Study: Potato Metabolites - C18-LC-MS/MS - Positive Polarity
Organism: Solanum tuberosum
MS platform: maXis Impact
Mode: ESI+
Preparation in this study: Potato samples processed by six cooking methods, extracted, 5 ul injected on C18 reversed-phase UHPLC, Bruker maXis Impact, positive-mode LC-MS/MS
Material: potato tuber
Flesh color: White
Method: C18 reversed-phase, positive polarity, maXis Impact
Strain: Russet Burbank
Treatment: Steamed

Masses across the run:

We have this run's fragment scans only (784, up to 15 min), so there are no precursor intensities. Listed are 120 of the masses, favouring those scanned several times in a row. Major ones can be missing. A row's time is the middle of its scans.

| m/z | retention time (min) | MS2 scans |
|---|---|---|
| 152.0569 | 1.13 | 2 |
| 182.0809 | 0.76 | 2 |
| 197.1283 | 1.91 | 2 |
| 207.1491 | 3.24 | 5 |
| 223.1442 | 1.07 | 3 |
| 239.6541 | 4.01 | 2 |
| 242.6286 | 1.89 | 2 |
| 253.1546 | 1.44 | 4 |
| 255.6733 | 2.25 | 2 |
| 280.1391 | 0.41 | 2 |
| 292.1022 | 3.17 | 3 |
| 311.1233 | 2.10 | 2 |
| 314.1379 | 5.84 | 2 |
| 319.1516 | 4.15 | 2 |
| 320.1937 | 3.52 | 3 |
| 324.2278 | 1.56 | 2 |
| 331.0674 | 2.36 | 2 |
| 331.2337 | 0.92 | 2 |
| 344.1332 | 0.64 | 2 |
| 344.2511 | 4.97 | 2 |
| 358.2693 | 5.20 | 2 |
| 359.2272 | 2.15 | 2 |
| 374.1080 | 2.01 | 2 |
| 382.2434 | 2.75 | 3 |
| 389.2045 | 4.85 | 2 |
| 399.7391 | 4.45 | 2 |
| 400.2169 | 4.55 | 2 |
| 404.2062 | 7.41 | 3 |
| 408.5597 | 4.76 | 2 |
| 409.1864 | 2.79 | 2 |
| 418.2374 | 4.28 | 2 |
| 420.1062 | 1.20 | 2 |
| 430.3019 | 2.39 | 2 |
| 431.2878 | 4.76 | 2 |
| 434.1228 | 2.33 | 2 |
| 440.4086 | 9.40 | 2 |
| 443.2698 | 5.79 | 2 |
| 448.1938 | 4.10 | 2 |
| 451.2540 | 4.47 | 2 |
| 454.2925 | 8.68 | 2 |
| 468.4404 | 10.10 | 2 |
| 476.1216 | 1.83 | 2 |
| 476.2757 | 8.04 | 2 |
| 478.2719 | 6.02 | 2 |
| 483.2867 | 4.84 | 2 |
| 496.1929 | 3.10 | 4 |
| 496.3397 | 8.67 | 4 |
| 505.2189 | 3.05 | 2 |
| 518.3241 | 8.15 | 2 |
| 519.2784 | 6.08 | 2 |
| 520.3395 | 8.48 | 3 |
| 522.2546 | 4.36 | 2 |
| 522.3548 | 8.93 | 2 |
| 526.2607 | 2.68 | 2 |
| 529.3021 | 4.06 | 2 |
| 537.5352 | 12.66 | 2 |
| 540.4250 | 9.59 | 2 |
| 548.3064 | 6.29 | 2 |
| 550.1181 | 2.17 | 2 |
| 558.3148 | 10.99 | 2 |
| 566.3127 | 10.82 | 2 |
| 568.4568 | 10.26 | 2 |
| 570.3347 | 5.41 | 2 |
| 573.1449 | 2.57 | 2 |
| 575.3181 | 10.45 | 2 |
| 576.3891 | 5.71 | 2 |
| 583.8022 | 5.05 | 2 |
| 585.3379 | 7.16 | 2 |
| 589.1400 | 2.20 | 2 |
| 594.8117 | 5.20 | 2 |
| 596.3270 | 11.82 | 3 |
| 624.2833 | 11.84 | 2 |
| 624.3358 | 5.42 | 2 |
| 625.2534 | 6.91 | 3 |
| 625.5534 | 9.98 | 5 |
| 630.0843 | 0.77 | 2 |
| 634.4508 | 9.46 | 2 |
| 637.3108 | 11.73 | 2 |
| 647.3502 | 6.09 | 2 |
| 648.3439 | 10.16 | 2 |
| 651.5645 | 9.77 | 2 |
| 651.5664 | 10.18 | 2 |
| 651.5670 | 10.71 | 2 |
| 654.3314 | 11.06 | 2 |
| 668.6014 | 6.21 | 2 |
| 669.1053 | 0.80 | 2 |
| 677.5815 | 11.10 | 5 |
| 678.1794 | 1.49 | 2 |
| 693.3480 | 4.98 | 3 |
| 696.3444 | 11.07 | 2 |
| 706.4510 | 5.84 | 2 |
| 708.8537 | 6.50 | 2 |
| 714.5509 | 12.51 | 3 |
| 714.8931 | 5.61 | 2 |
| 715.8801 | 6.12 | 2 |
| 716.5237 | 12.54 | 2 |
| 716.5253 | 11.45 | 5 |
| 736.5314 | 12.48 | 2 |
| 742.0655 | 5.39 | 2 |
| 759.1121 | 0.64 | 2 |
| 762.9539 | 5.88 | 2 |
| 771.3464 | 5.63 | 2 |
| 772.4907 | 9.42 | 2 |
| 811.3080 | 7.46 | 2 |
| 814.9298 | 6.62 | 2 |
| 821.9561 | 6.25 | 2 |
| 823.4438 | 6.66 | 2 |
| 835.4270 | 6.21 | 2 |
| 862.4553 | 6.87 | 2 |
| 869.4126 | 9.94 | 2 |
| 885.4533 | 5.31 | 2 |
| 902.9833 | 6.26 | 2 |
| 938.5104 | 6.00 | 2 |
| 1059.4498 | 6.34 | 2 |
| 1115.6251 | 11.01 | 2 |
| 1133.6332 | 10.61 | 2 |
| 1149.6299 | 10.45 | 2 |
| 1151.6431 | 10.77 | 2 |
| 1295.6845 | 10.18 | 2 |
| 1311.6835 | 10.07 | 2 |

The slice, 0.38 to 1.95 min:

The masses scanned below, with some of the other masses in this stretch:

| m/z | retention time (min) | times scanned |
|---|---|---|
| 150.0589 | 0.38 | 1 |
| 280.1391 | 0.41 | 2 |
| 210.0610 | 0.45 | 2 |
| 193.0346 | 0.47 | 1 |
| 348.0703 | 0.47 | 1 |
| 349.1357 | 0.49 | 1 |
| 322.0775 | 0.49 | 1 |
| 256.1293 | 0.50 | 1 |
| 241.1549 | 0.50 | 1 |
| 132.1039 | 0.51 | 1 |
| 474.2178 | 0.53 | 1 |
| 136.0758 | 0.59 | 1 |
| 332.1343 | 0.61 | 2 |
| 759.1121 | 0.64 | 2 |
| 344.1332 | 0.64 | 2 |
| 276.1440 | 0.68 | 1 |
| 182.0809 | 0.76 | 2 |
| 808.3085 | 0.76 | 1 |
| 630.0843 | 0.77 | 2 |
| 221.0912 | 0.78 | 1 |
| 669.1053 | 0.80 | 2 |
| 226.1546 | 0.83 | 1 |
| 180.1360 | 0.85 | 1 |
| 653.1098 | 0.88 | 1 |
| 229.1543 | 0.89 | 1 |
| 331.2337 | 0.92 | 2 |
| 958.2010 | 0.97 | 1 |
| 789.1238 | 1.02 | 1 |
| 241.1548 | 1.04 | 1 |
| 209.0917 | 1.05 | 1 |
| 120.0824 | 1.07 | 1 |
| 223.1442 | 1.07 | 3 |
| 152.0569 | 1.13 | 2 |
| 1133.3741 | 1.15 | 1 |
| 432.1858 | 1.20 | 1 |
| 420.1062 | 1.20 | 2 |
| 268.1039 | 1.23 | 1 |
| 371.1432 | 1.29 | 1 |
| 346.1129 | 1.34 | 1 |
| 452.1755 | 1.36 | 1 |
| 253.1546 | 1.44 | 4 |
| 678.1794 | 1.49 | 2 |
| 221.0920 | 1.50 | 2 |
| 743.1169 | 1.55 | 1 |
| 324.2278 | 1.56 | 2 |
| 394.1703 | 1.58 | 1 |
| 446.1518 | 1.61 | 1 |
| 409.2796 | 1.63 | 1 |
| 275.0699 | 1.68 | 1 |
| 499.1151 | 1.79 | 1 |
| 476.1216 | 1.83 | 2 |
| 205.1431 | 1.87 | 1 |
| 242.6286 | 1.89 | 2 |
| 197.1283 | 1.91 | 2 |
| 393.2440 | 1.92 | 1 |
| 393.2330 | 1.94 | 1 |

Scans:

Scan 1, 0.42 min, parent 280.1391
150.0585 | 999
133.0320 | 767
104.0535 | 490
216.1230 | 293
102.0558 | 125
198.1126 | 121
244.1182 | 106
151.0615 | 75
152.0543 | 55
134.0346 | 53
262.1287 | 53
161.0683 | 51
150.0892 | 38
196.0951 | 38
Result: Ion formula probably C11H22NO7+. Much of the strong signal is not assigned to this ion.

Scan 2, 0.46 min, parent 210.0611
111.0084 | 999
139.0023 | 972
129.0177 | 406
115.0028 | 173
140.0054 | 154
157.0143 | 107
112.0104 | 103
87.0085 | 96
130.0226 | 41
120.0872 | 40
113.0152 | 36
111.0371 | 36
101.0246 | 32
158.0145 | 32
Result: Likely Citric acid, O=C(O)CC(O)(CC(=O)O)C(=O)O (C6H8O7, [M+NH4]+). Class: Carboxylic acids and derivatives.
Assigned peaks:
  157.0143 = C6H5O5+ loss of 2 H2O + NH3
  129.0177 = C5H5O4+
  115.0028 = C4H3O4+
  111.0084 = C5H3O3+
  87.0085 = C3H3O3+ loss of C3H9NO4
Structure candidates for C6H8O7 [M+NH4]+, most likely first:
  Citric acid, O=C(O)CC(O)(CC(=O)O)C(=O)O: 0.78
  not listed: 0.22

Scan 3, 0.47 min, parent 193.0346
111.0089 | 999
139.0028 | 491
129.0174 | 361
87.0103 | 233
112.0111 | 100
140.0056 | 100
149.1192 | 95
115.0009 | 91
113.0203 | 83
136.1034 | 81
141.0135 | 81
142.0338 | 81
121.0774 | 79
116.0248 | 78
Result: Appears at about the same time as scan 2, and the two masses fit one molecule, C6H8O7, as [M+NH4]+ there and [M+H]+ here. Likely Citric acid, O=C(O)CC(O)(CC(=O)O)C(=O)O (C6H8O7, [M+H]+). Class: Carboxylic acids and derivatives. This scan alone may not settle the call.
Assigned peaks:
  129.0174 = C5H5O4+ loss of CH2O2 + H2O
  111.0089 = C5H3O3+
Structure candidates for C6H8O7 [M+H]+, most likely first:
  Citric acid, O=C(O)CC(O)(CC(=O)O)C(=O)O: 0.81
  not listed: 0.19

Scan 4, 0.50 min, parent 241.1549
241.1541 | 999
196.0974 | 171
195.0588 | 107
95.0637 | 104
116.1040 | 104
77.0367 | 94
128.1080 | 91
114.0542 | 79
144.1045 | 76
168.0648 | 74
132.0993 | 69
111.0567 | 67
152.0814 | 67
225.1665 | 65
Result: Ion formula probably C12H21N2O3+. This scan alone may not settle the call.

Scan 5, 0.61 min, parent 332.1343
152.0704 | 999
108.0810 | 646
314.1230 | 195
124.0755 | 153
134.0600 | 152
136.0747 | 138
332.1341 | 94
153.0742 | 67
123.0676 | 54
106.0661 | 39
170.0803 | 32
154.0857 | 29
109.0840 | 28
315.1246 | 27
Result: [M+H]+ of C14H21NO8; a weak lead is Pyridoxine + O-Hex, Cc1ncc(COC2OC(CO)C(O)C(O)C2O)c(CO)c1O or something close to it. Class: Pyridines and derivatives.
Assigned peaks:
  332.1341 = C14H22NO8+ precursor
  314.1230 = C14H20NO7+ loss of H2O
  152.0704 = C8H10NO2+ loss of C6H12O6
  136.0747 = C8H10NO+ loss of C6H12O7
  134.0600 = C8H8NO+ loss of C6H14O7
  124.0755 = C7H10NO+
  108.0810 = C7H10N+
Structure candidates for C14H21NO8 [M+H]+, most likely first:
  Pyridoxine + O-Hex, Cc1ncc(COC2OC(CO)C(O)C(O)C2O)c(CO)c1O: 0.24
  Cc1ncc(COCC2OC(O)C(O)C(O)C2O)c(CO)c1O: 0.06
  Cc1ncc(COC2(CO)OC(CO)C(O)C2O)c(CO)c1O: 0.04
  not listed: 0.66

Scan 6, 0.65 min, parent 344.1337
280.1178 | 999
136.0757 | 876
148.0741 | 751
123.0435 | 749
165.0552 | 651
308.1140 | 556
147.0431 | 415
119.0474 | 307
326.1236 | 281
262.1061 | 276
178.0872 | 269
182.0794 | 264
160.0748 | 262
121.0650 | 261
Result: Likely N-Fructosyl tyrosine, O=C(O)C(Cc1ccc(O)cc1)NCC1(O)OC(CO)C(O)C1O or a close isomer (C15H21NO8, [M+H]+). Class: Carboxylic acids and derivatives.
Assigned peaks:
  326.1236 = C15H20NO7+ loss of H2O
  308.1140 = C15H18NO6+ loss of 2 H2O
  280.1178 = C14H18NO5+ loss of CH2O2 + H2O
  262.1061 = C14H16NO4+
  178.0872 = C10H12NO2+ loss of C5H10O6
  165.0552 = C9H9O3+ loss of C6H13NO5
  160.0748 = C10H10NO+ loss of C5H12O7
  147.0431 = C9H7O2+ loss of C6H15NO6
  136.0757 = C8H10NO+
  123.0435 = C7H7O2+
  121.0650 = C8H9O+
Structure candidates for C15H21NO8 [M+H]+, most likely first:
  N-(1-deoxy-fructopyranos-1-yl)-tyrosine betaine, O=C(O)C(Cc1ccc(O)cc1)NCC1(O)OCC(O)C(O)C1O: 0.16
  N-Fructosyl tyrosine, O=C(O)C(Cc1ccc(O)cc1)NCC1(O)OC(CO)C(O)C1O: 0.16
  O=C(O)C(Cc1ccc(O)cc1)NCC(=O)C(O)C(O)C(O)CO: 0.04
  not listed: 0.64

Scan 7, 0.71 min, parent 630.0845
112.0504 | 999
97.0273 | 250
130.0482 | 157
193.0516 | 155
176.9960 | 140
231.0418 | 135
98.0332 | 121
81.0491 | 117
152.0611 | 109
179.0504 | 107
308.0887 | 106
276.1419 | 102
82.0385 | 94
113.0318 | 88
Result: Ion formula probably C18H26N5O16P2+.
Assigned peaks:
  112.0504 = C4H6N3O+
Structure candidates for C18H25N5O16P2 [M+H]+, most likely first:
  Nc1ccn(C2OC(COP(=O)(O)OP(=O)(O)OCC3OC(n4ccc(=O)[nH]c4=O)C(O)C3O)C(O)C2O)c(=O)n1: 0.15
  Nc1ccn(C2OC(COP(=O)(O)O)C(O)C2OP(=O)(O)OCC2OC(n3ccc(=O)[nH]c3=O)C(O)C2O)c(=O)n1: 0.06
  Nc1ccn(C2OC(COP(=O)(O)O)C(OP(=O)(O)OCC3OC(n4ccc(=O)[nH]c4=O)C(O)C3O)C2O)c(=O)n1: 0.05
  Nc1ccn(C2OC(COP(=O)(O)OC3C(COP(=O)(O)O)OC(n4ccc(=O)[nH]c4=O)C3O)C(O)C2O)c(=O)n1: 0.03
  Nc1ccn(C2OC(COP(=O)(O)OC3C(O)C(COP(=O)(O)O)OC3n3ccc(=O)[nH]c3=O)C(O)C2O)c(=O)n1: 0.03
  not listed: 0.68

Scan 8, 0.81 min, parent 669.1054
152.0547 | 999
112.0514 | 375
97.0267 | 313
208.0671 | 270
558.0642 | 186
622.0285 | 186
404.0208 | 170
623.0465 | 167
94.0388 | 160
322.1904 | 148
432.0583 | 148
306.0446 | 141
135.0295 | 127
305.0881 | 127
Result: Ion formula probably C19H27N8O15P2+.
Assigned peaks:
  152.0547 = C4H10NO5+
  94.0388 = C4H4N3+
Structure candidates for C19H26N8O15P2 [M+H]+, most likely first:
  Nc1ccn(C2OC(COP(=O)(O)OC3C(COP(=O)(O)O)OC(n4cnc5c(O)nc(N)nc54)C3O)C(O)C2O)c(=O)n1: 0.14
  Nc1ccn(C2OC(COP(=O)(O)OC3C(O)C(COP(=O)(O)O)OC3n3cnc4c(=O)[nH]c(N)nc43)C(O)C2O)c(=O)n1: 0.11
  Nc1ccn(C2OC(CO)C(O)C2OP(=O)(O)OCC2OC(n3cnc4c(=O)[nH]c(N)nc43)C(O)C2OP(=O)(O)O)c(=O)n1: 0.06
  Nc1ccn(C2OC(COP(=O)(O)OP(=O)(O)OCC3OC(n4cnc5c(=O)[nH]c(N)nc54)C(O)C3O)C(O)C2O)c(=O)n1: 0.05
  Nc1ccn(C2OC(COP(=O)(O)O)C(OP(=O)(O)OCC3OC(n4cnc5c(=O)[nH]c(N)nc54)C(O)C3O)C2O)c(=O)n1: 0.05
  not listed: 0.59

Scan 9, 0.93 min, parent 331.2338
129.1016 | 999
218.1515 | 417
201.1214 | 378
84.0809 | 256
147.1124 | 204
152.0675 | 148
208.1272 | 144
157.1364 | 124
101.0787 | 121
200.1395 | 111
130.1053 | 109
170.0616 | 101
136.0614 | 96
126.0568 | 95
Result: Ion formula probably C15H31N4O4+. This scan alone may not settle the call.
Assigned peaks:
  200.1395 = C9H18N3O2+ loss of C6H13NO2
  152.0675 = C3H10N3O4+ loss of C12H21N
  147.1124 = C6H15N2O2+ loss of C9H16N2O2
  136.0614 = C4H10NO4+ loss of C11H21N3
  84.0809 = C5H10N+
Structure candidates for C15H30N4O4 [M+H]+, most likely first:
  Lys-Ala-Leu, CC(C)CC(NC(=O)C(C)NC(=O)C(N)CCCCN)C(=O)O: 0.12
  Lys-Ile-Ala, CCC(C)C(NC(=O)C(N)CCCCN)C(=O)NC(C)C(=O)O: 0.04
  Lys-Ala-Ile, CCC(C)C(NC(=O)C(C)NC(=O)C(N)CCCCN)C(=O)O: 0.04
  Ile-Lys-Ala, CCC(C)C(N)C(=O)NC(CCCCN)C(=O)NC(C)C(=O)O: 0.03
  Lys-Leu-Ala, CC(C)CC(NC(=O)C(N)CCCCN)C(=O)NC(C)C(=O)O: 0.03
  not listed: 0.74

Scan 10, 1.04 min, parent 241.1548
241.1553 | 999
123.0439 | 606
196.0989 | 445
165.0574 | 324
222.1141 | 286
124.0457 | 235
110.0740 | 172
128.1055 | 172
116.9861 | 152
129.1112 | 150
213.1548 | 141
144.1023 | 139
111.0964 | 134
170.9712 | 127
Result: Ion formula probably C12H21N2O3+. This scan alone may not settle the call. Much of the strong signal is not assigned to this ion.

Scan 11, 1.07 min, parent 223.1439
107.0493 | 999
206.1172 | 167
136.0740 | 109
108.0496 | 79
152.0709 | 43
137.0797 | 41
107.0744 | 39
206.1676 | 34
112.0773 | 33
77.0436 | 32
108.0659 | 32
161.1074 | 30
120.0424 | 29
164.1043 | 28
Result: Ion formula probably C12H19N2O2+. This scan alone may not settle the call.
Assigned peaks:
  206.1172 = C12H16NO2+ loss of NH3
  152.0709 = C8H10NO2+ loss of C4H9N
  107.0493 = C7H7O+ loss of C5H12N2O

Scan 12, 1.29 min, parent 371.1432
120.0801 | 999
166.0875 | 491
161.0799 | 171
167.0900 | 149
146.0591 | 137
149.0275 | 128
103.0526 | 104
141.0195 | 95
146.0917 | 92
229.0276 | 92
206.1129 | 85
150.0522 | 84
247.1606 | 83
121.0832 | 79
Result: No confident match or formula.

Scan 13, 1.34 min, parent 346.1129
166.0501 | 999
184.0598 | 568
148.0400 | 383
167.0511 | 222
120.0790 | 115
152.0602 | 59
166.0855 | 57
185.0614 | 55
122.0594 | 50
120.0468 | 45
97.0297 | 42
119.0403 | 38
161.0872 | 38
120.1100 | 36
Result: Ion formula probably C14H20NO9+.
Assigned peaks:
  184.0598 = C8H10NO4+ loss of C6H10O5
  166.0855 = C9H12NO2+ loss of C5H8O7
  166.0501 = C8H8NO3+ loss of C6H12O6
  148.0400 = C8H6NO2+ loss of C6H14O7
  122.0594 = C7H8NO+
  97.0297 = C5H5O2+

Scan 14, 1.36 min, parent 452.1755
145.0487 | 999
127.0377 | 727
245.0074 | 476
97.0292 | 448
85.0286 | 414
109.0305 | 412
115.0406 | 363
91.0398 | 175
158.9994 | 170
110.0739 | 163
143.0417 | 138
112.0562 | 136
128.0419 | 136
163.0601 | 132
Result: Ion formula probably C18H30NO12+.
Assigned peaks:
  163.0601 = C6H11O5+
  145.0487 = C6H9O4+
  127.0377 = C6H7O3+
  97.0292 = C5H5O2+
  91.0398 = C3H7O3+
  85.0286 = C4H5O2+

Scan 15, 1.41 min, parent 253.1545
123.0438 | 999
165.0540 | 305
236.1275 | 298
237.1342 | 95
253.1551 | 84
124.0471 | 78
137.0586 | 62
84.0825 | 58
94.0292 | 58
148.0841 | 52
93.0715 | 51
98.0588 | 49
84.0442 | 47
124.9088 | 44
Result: [M+H]+ of C13H20N2O3; best candidate, uncertain: N-(4-aminobutyl)-3-(3,4-dihydroxyphenyl)propanimidic acid, NCCCCNC(=O)CCc1ccc(O)c(O)c1. Class: Phenols.
Assigned peaks:
  253.1551 = C13H21N2O3+ precursor
  236.1275 = C13H18NO3+ loss of NH3
  165.0540 = C9H9O3+ loss of C4H12N2
  137.0586 = C8H9O2+ loss of C5H12N2O
  123.0438 = C7H7O2+ loss of C6H14N2O
  98.0588 = C5H8NO+ loss of C8H13NO2
  94.0292 = C5H4NO+ loss of C8H17NO2
  84.0442 = C4H6NO+ loss of C9H15NO2
Structure candidates for C13H20N2O3 [M+H]+, most likely first:
  N-(4-aminobutyl)-3-(3,4-dihydroxyphenyl)propanimidic acid, NCCCCNC(=O)CCc1ccc(O)c(O)c1: 0.69
  not listed: 0.31

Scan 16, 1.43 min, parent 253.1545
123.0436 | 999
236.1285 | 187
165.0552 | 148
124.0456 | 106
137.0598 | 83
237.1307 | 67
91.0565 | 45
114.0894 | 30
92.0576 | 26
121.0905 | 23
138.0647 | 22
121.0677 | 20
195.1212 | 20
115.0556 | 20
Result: Likely N-(4-aminobutyl)-3-(3,4-dihydroxyphenyl)propanimidic acid, NCCCCNC(=O)CCc1ccc(O)c(O)c1 (C13H20N2O3, [M+H]+). Class: Phenols.
Assigned peaks:
  236.1285 = C13H18NO3+ loss of NH3
  165.0552 = C9H9O3+ (piece *C(=O)CCc1ccc(O)c(O)c1)
  137.0598 = C8H9O2+ (piece *CCc1ccc(O)c(O)c1)
  123.0436 = C7H7O2+ (piece *Cc1ccc(O)c(O)c1)
Structure candidates for C13H20N2O3 [M+H]+, most likely first:
  N-(4-aminobutyl)-3-(3,4-dihydroxyphenyl)propanimidic acid, NCCCCNC(=O)CCc1ccc(O)c(O)c1: 0.70
  not listed: 0.30

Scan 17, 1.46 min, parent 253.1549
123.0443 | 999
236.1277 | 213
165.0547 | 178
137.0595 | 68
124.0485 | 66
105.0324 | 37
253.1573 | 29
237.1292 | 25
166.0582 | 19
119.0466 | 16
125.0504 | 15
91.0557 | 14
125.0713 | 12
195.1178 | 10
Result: Likely N-(4-aminobutyl)-3-(3,4-dihydroxyphenyl)propanimidic acid, NCCCCNC(=O)CCc1ccc(O)c(O)c1 (C13H20N2O3, [M+H]+). Class: Phenols.
Assigned peaks:
  253.1573 = C13H21N2O3+ precursor
  236.1277 = C13H18NO3+ loss of NH3
  165.0547 = C9H9O3+ (piece *C(=O)CCc1ccc(O)c(O)c1)
  137.0595 = C8H9O2+ (piece *CCc1ccc(O)c(O)c1)
  123.0443 = C7H7O2+ (piece *Cc1ccc(O)c(O)c1)
Structure candidates for C13H20N2O3 [M+H]+, most likely first:
  N-(4-aminobutyl)-3-(3,4-dihydroxyphenyl)propanimidic acid, NCCCCNC(=O)CCc1ccc(O)c(O)c1: 0.73
  not listed: 0.27

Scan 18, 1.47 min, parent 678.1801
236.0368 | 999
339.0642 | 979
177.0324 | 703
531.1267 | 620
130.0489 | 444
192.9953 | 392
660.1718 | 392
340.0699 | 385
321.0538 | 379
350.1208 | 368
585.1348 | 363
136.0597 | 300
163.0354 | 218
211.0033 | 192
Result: Ranked ion formulas (unconfirmed): C29H32N3O16+, score 0.10. Losses from the precursor: H2O to 660.1718.

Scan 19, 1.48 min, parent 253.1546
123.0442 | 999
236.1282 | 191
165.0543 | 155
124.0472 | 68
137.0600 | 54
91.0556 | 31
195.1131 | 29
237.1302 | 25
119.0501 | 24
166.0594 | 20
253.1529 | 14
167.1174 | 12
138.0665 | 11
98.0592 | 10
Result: Likely N-(4-aminobutyl)-3-(3,4-dihydroxyphenyl)propanimidic acid, NCCCCNC(=O)CCc1ccc(O)c(O)c1 (C13H20N2O3, [M+H]+). Class: Phenols.
Assigned peaks:
  253.1529 = C13H21N2O3+ precursor
  236.1282 = C13H18NO3+ loss of NH3
  165.0543 = C9H9O3+ (piece *C(=O)CCc1ccc(O)c(O)c1)
  137.0600 = C8H9O2+ (piece *CCc1ccc(O)c(O)c1)
  123.0442 = C7H7O2+ (piece *Cc1ccc(O)c(O)c1)
Structure candidates for C13H20N2O3 [M+H]+, most likely first:
  N-(4-aminobutyl)-3-(3,4-dihydroxyphenyl)propanimidic acid, NCCCCNC(=O)CCc1ccc(O)c(O)c1: 0.73
  not listed: 0.27

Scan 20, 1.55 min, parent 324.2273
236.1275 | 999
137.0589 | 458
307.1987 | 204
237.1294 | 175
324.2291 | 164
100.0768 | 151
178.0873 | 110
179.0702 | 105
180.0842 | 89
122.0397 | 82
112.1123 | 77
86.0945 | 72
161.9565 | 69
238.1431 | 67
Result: Ion formula probably C17H30N3O3+.
Assigned peaks:
  324.2291 = C17H30N3O3+ precursor
  307.1987 = C17H27N2O3+ loss of NH3
  238.1431 = C13H20NO3+ loss of C4H10N2
  236.1275 = C13H18NO3+ loss of C4H12N2
  179.0702 = C10H11O3+ loss of C7H19N3
  178.0873 = C10H12NO2+ loss of C7H18N2O
  137.0589 = C8H9O2+ loss of C9H21N3O
  112.1123 = C7H14N+
  100.0768 = C5H10NO+

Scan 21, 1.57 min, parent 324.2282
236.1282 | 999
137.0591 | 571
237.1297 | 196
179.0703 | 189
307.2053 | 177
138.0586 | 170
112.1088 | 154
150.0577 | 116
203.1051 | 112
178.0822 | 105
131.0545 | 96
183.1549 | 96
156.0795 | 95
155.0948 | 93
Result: Ion formula probably C17H30N3O3+.
Assigned peaks:
  236.1282 = C13H18NO3+ loss of C4H12N2
  179.0703 = C10H11O3+ loss of C7H19N3
  156.0795 = C11H10N+
  137.0591 = C8H9O2+ loss of C9H21N3O

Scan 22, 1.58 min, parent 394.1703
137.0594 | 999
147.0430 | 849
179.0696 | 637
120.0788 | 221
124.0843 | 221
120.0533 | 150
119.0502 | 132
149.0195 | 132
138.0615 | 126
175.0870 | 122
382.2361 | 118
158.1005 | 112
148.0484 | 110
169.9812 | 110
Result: Ion formula probably C16H28NO10+.
Assigned peaks:
  179.0696 = C10H11O3+
  147.0430 = C9H7O2+
  137.0594 = C8H9O2+
  119.0502 = C8H7O+
Structure candidates for C16H24O10 [M+NH4]+, most likely first:
  6-O-methylcatalpol, COC1C2C=COC(OC3OC(CO)C(O)C(O)C3O)C2C2(CO)OC12: 0.07
  Guaiacylglycerol 2-glucoside, COc1cc(C(O)C(CO)OC2OC(CO)C(O)C(O)C2O)ccc1O: 0.06
  Guaiacylglycerol 1-glucoside, COc1cc(C(OC2OC(CO)C(O)C(O)C2O)C(O)CO)ccc1O: 0.04
  not listed: 0.83

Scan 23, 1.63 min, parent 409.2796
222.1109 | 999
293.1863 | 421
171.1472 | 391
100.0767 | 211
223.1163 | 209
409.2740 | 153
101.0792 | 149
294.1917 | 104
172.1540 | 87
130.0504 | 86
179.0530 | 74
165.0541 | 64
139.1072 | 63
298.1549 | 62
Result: C21H37N4O4+; most likely C21H36N4O4 as [M+H]+. No structure assigned. Class: Phenols. This scan alone may not settle the call.
Assigned peaks:
  293.1863 = C16H25N2O3+ loss of C5H12N2O
  165.0541 = C9H9O3+
  130.0504 = C5H8NO3+
  100.0767 = C5H10NO+
Structure candidates for C21H36N4O4 [M+H]+, most likely first:
  CC(=O)NCCCNCCCCNCCCNC(=O)CCc1ccc(O)c(O)c1 (in silico): 0.18
  not listed: 0.82

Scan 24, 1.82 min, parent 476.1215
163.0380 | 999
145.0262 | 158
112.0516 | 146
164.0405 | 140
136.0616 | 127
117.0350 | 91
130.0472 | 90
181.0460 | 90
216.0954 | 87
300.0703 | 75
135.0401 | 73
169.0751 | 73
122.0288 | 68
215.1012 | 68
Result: C19H26NO11S+; most likely C19H25NO11S as [M+H]+. No structure assigned. This scan alone may not settle the call.
Assigned peaks:
  163.0380 = C9H7O3+
  136.0616 = C4H10NO4+

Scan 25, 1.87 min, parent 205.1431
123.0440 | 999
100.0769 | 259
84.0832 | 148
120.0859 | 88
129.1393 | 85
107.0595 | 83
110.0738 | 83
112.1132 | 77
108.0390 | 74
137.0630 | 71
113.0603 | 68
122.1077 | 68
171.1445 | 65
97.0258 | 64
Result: Fragments with one fitting formula: 129.1393 C7H17N2+, 112.1132 C7H14N+.

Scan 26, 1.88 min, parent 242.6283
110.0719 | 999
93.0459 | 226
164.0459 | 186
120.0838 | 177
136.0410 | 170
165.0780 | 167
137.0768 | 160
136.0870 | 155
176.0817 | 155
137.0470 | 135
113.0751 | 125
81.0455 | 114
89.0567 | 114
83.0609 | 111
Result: No confident match or formula.

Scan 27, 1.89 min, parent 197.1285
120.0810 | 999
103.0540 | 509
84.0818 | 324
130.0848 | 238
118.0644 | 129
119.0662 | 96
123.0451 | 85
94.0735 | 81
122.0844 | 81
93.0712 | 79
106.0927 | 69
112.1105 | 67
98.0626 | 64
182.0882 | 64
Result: [M+NH4]+ of C10H13NO2; a weak lead is Methyl l-phenylalaninate, COC(=O)C(N)Cc1ccccc1 or something close to it.
Assigned peaks:
  130.0848 = C6H12NO2+ loss of C4H5N
  123.0451 = C7H7O2+ loss of C3H10N2
  118.0644 = C8H8N+
  103.0540 = C8H7+
  93.0712 = C7H9+ loss of C3H8N2O2
  84.0818 = C5H10N+ loss of C5H7NO2
Structure candidates for C10H13NO2 [M+NH4]+, most likely first:
  Methyl l-phenylalaninate, COC(=O)C(N)Cc1ccccc1: 0.40
  N-(2-hydroxy-2-phenylethyl)acetamide, CC(=O)NCC(O)c1ccccc1: 0.04
  not listed: 0.56

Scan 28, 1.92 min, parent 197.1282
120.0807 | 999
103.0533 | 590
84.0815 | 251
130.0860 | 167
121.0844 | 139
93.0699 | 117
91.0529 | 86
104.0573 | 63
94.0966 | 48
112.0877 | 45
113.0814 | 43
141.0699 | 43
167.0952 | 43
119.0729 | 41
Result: [M+NH4]+ of C10H13NO2; a weak lead is Methyl l-phenylalaninate, COC(=O)C(N)Cc1ccccc1 or something close to it.
Assigned peaks:
  130.0860 = C6H12NO2+ loss of C4H5N
  103.0533 = C8H7+
  93.0699 = C7H9+ loss of C3H8N2O2
  91.0529 = C7H7+ loss of C3H10N2O2
  84.0815 = C5H10N+ loss of C5H7NO2
Structure candidates for C10H13NO2 [M+NH4]+, most likely first:
  Methyl l-phenylalaninate, COC(=O)C(N)Cc1ccccc1: 0.41
  N-(2-hydroxy-2-phenylethyl)acetamide, CC(=O)NCC(O)c1ccccc1: 0.04
  not listed: 0.55

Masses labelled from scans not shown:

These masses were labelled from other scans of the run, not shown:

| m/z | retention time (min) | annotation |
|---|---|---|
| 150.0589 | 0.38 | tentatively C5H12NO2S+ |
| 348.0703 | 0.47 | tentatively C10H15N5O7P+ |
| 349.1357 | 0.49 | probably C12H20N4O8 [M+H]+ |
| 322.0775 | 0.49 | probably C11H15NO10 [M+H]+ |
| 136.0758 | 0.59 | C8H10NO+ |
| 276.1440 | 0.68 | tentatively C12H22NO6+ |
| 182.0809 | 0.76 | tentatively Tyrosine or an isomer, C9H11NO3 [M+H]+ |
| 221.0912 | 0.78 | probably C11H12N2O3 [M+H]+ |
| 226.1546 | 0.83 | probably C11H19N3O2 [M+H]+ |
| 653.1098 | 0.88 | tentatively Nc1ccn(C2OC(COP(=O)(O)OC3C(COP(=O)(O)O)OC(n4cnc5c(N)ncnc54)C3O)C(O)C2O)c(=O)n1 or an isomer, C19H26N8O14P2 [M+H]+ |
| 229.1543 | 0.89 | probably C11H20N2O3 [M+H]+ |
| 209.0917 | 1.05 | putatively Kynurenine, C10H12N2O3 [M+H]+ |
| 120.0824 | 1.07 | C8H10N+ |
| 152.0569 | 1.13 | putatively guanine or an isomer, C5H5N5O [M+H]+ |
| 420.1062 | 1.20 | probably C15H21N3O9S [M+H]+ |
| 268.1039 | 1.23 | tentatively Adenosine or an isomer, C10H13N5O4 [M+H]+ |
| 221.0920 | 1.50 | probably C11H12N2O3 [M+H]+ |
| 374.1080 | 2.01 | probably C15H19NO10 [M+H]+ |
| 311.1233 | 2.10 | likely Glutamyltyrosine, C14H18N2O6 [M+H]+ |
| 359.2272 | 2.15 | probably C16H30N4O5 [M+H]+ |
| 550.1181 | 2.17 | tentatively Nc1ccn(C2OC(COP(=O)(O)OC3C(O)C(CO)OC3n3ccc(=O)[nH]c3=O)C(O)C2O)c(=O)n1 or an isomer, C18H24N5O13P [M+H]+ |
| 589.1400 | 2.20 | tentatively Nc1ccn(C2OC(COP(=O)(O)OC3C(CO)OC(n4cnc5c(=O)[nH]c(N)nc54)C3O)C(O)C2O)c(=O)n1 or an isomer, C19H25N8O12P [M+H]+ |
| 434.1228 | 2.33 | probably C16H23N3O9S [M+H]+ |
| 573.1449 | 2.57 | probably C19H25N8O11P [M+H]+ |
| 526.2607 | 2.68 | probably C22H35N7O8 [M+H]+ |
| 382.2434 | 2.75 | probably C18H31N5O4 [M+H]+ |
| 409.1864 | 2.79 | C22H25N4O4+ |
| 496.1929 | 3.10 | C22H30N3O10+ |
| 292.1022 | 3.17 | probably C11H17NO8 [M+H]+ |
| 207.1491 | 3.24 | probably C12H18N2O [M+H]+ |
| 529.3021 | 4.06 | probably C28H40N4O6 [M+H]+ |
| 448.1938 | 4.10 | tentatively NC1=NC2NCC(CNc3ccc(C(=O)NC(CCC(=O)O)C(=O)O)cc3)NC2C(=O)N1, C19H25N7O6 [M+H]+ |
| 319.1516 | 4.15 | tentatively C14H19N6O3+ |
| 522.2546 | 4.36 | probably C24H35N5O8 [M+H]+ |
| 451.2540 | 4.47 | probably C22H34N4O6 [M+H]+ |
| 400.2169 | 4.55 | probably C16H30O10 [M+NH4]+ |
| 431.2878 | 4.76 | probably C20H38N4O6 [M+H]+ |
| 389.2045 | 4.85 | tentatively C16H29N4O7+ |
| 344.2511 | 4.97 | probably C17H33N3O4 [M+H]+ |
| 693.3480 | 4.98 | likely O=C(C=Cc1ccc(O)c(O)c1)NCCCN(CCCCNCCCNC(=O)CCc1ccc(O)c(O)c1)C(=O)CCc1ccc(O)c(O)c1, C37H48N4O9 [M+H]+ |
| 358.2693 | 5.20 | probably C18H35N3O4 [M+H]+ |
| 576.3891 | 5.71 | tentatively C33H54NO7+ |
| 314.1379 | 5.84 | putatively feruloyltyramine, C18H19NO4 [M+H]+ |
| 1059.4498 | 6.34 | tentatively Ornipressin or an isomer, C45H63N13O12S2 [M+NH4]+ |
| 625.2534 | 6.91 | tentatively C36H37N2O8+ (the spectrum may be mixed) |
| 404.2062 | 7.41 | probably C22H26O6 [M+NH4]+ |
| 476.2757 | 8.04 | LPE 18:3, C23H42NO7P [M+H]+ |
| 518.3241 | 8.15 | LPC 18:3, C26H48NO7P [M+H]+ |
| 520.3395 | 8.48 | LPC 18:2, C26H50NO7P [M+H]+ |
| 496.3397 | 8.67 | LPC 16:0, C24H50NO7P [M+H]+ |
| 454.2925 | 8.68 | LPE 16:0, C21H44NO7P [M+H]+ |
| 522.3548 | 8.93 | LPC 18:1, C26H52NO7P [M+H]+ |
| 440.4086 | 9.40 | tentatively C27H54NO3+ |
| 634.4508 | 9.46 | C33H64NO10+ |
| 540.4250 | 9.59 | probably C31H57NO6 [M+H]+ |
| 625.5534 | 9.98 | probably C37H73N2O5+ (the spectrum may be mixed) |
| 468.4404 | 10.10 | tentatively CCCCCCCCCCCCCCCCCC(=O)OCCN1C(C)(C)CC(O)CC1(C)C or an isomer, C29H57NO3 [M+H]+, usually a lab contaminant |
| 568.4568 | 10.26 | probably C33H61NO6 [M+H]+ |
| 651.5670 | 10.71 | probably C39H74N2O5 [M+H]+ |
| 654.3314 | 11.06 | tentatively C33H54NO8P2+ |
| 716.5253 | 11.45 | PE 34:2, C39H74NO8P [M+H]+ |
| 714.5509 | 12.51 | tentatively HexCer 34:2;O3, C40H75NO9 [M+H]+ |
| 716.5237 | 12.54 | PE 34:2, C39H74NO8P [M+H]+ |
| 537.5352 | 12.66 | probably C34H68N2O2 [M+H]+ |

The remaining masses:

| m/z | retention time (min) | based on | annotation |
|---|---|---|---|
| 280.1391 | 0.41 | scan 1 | tentatively C11H22NO7+ (the spectrum may be mixed) |
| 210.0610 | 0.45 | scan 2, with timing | probably [M+NH4]+ of the molecule that gives 193.0346 (likely Citric acid) |
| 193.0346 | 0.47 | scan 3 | likely Citric acid, C6H8O7 [M+H]+ |
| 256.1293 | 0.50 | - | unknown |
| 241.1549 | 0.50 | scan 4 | tentatively C12H21N2O3+ |
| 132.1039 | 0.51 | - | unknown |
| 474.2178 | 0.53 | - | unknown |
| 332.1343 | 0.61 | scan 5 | tentatively Pyridoxine + O-Hex or an isomer, C14H21NO8 [M+H]+ |
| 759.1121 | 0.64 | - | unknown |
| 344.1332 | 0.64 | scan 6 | likely N-Fructosyl tyrosine or an isomer, C15H21NO8 [M+H]+ |
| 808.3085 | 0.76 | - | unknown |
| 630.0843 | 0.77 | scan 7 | tentatively C18H26N5O16P2+ |
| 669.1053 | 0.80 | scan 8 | tentatively C19H27N8O15P2+ |
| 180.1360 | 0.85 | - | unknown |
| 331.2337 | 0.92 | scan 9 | tentatively C15H31N4O4+ |
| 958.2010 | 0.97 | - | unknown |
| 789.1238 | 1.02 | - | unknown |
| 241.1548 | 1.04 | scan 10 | tentatively C12H21N2O3+ (the spectrum may be mixed) |
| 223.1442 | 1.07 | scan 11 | tentatively C12H19N2O2+ |
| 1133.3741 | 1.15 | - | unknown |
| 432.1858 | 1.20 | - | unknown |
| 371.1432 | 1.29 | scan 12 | unknown |
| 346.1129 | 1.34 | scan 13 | tentatively C14H20NO9+ |
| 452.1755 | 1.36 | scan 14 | tentatively C18H30NO12+ |
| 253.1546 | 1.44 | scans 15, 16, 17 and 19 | likely N-(4-aminobutyl)-3-(3,4-dihydroxyphenyl)propanimidic acid, C13H20N2O3 [M+H]+ |
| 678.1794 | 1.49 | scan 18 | unknown |
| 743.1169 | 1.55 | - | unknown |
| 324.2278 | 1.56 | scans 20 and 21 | tentatively C17H30N3O3+ |
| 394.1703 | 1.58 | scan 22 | tentatively C16H28NO10+ |
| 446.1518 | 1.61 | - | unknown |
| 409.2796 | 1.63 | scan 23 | probably C21H36N4O4 [M+H]+ |
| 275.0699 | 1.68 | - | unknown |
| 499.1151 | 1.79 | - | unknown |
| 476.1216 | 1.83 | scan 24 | probably C19H25NO11S [M+H]+ |
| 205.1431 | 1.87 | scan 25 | unknown |
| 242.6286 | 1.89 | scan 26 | unknown |
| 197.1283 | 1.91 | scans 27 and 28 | tentatively Methyl l-phenylalaninate or an isomer, C10H13NO2 [M+NH4]+ |
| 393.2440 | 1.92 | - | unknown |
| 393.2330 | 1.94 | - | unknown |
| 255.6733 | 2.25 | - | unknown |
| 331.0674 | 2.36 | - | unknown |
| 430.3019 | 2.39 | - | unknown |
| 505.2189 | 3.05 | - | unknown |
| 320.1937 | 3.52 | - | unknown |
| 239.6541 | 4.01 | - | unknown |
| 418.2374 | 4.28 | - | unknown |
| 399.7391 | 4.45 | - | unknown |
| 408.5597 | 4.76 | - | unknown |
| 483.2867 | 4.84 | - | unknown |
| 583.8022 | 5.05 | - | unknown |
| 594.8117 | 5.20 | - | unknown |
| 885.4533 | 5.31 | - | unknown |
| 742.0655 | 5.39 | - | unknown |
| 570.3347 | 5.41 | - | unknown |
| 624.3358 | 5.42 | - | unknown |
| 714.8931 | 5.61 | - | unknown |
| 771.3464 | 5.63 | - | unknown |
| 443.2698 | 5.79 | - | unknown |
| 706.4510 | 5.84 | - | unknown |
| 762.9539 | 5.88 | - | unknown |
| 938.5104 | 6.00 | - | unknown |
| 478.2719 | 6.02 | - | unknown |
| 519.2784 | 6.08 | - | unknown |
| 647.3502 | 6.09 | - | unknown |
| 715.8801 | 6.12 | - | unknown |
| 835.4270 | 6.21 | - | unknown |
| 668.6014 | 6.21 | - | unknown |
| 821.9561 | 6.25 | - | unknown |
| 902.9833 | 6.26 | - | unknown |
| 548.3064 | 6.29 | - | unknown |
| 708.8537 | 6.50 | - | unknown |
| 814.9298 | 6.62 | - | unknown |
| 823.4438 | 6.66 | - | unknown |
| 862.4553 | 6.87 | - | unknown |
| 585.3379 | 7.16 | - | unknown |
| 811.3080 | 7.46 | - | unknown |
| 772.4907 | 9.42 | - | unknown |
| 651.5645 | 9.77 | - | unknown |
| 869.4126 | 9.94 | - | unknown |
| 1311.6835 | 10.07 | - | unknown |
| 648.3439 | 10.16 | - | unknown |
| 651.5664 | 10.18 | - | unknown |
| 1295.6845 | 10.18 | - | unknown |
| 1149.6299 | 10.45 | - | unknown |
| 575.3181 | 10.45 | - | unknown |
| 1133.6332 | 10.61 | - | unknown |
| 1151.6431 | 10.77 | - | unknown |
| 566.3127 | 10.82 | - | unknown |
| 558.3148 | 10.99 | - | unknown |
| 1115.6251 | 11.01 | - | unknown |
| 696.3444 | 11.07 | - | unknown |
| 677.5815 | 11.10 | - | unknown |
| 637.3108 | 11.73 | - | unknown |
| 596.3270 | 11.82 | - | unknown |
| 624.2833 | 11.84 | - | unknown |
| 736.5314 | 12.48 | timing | probably [M+Na]+ of the molecule that gives 714.5509 (tentatively HexCer 34:2;O3) |

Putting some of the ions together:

- At 0.47 min, 2 masses probably come from one molecule, likely Citric acid (C6H8O7): 193.0346 [M+H]+ and 210.0610 [M+NH4]+.
- At 12.51 min, 2 masses probably come from one molecule, tentatively HexCer 34:2;O3 (C40H75NO9): 714.5509 [M+H]+ and 736.5314 [M+Na]+.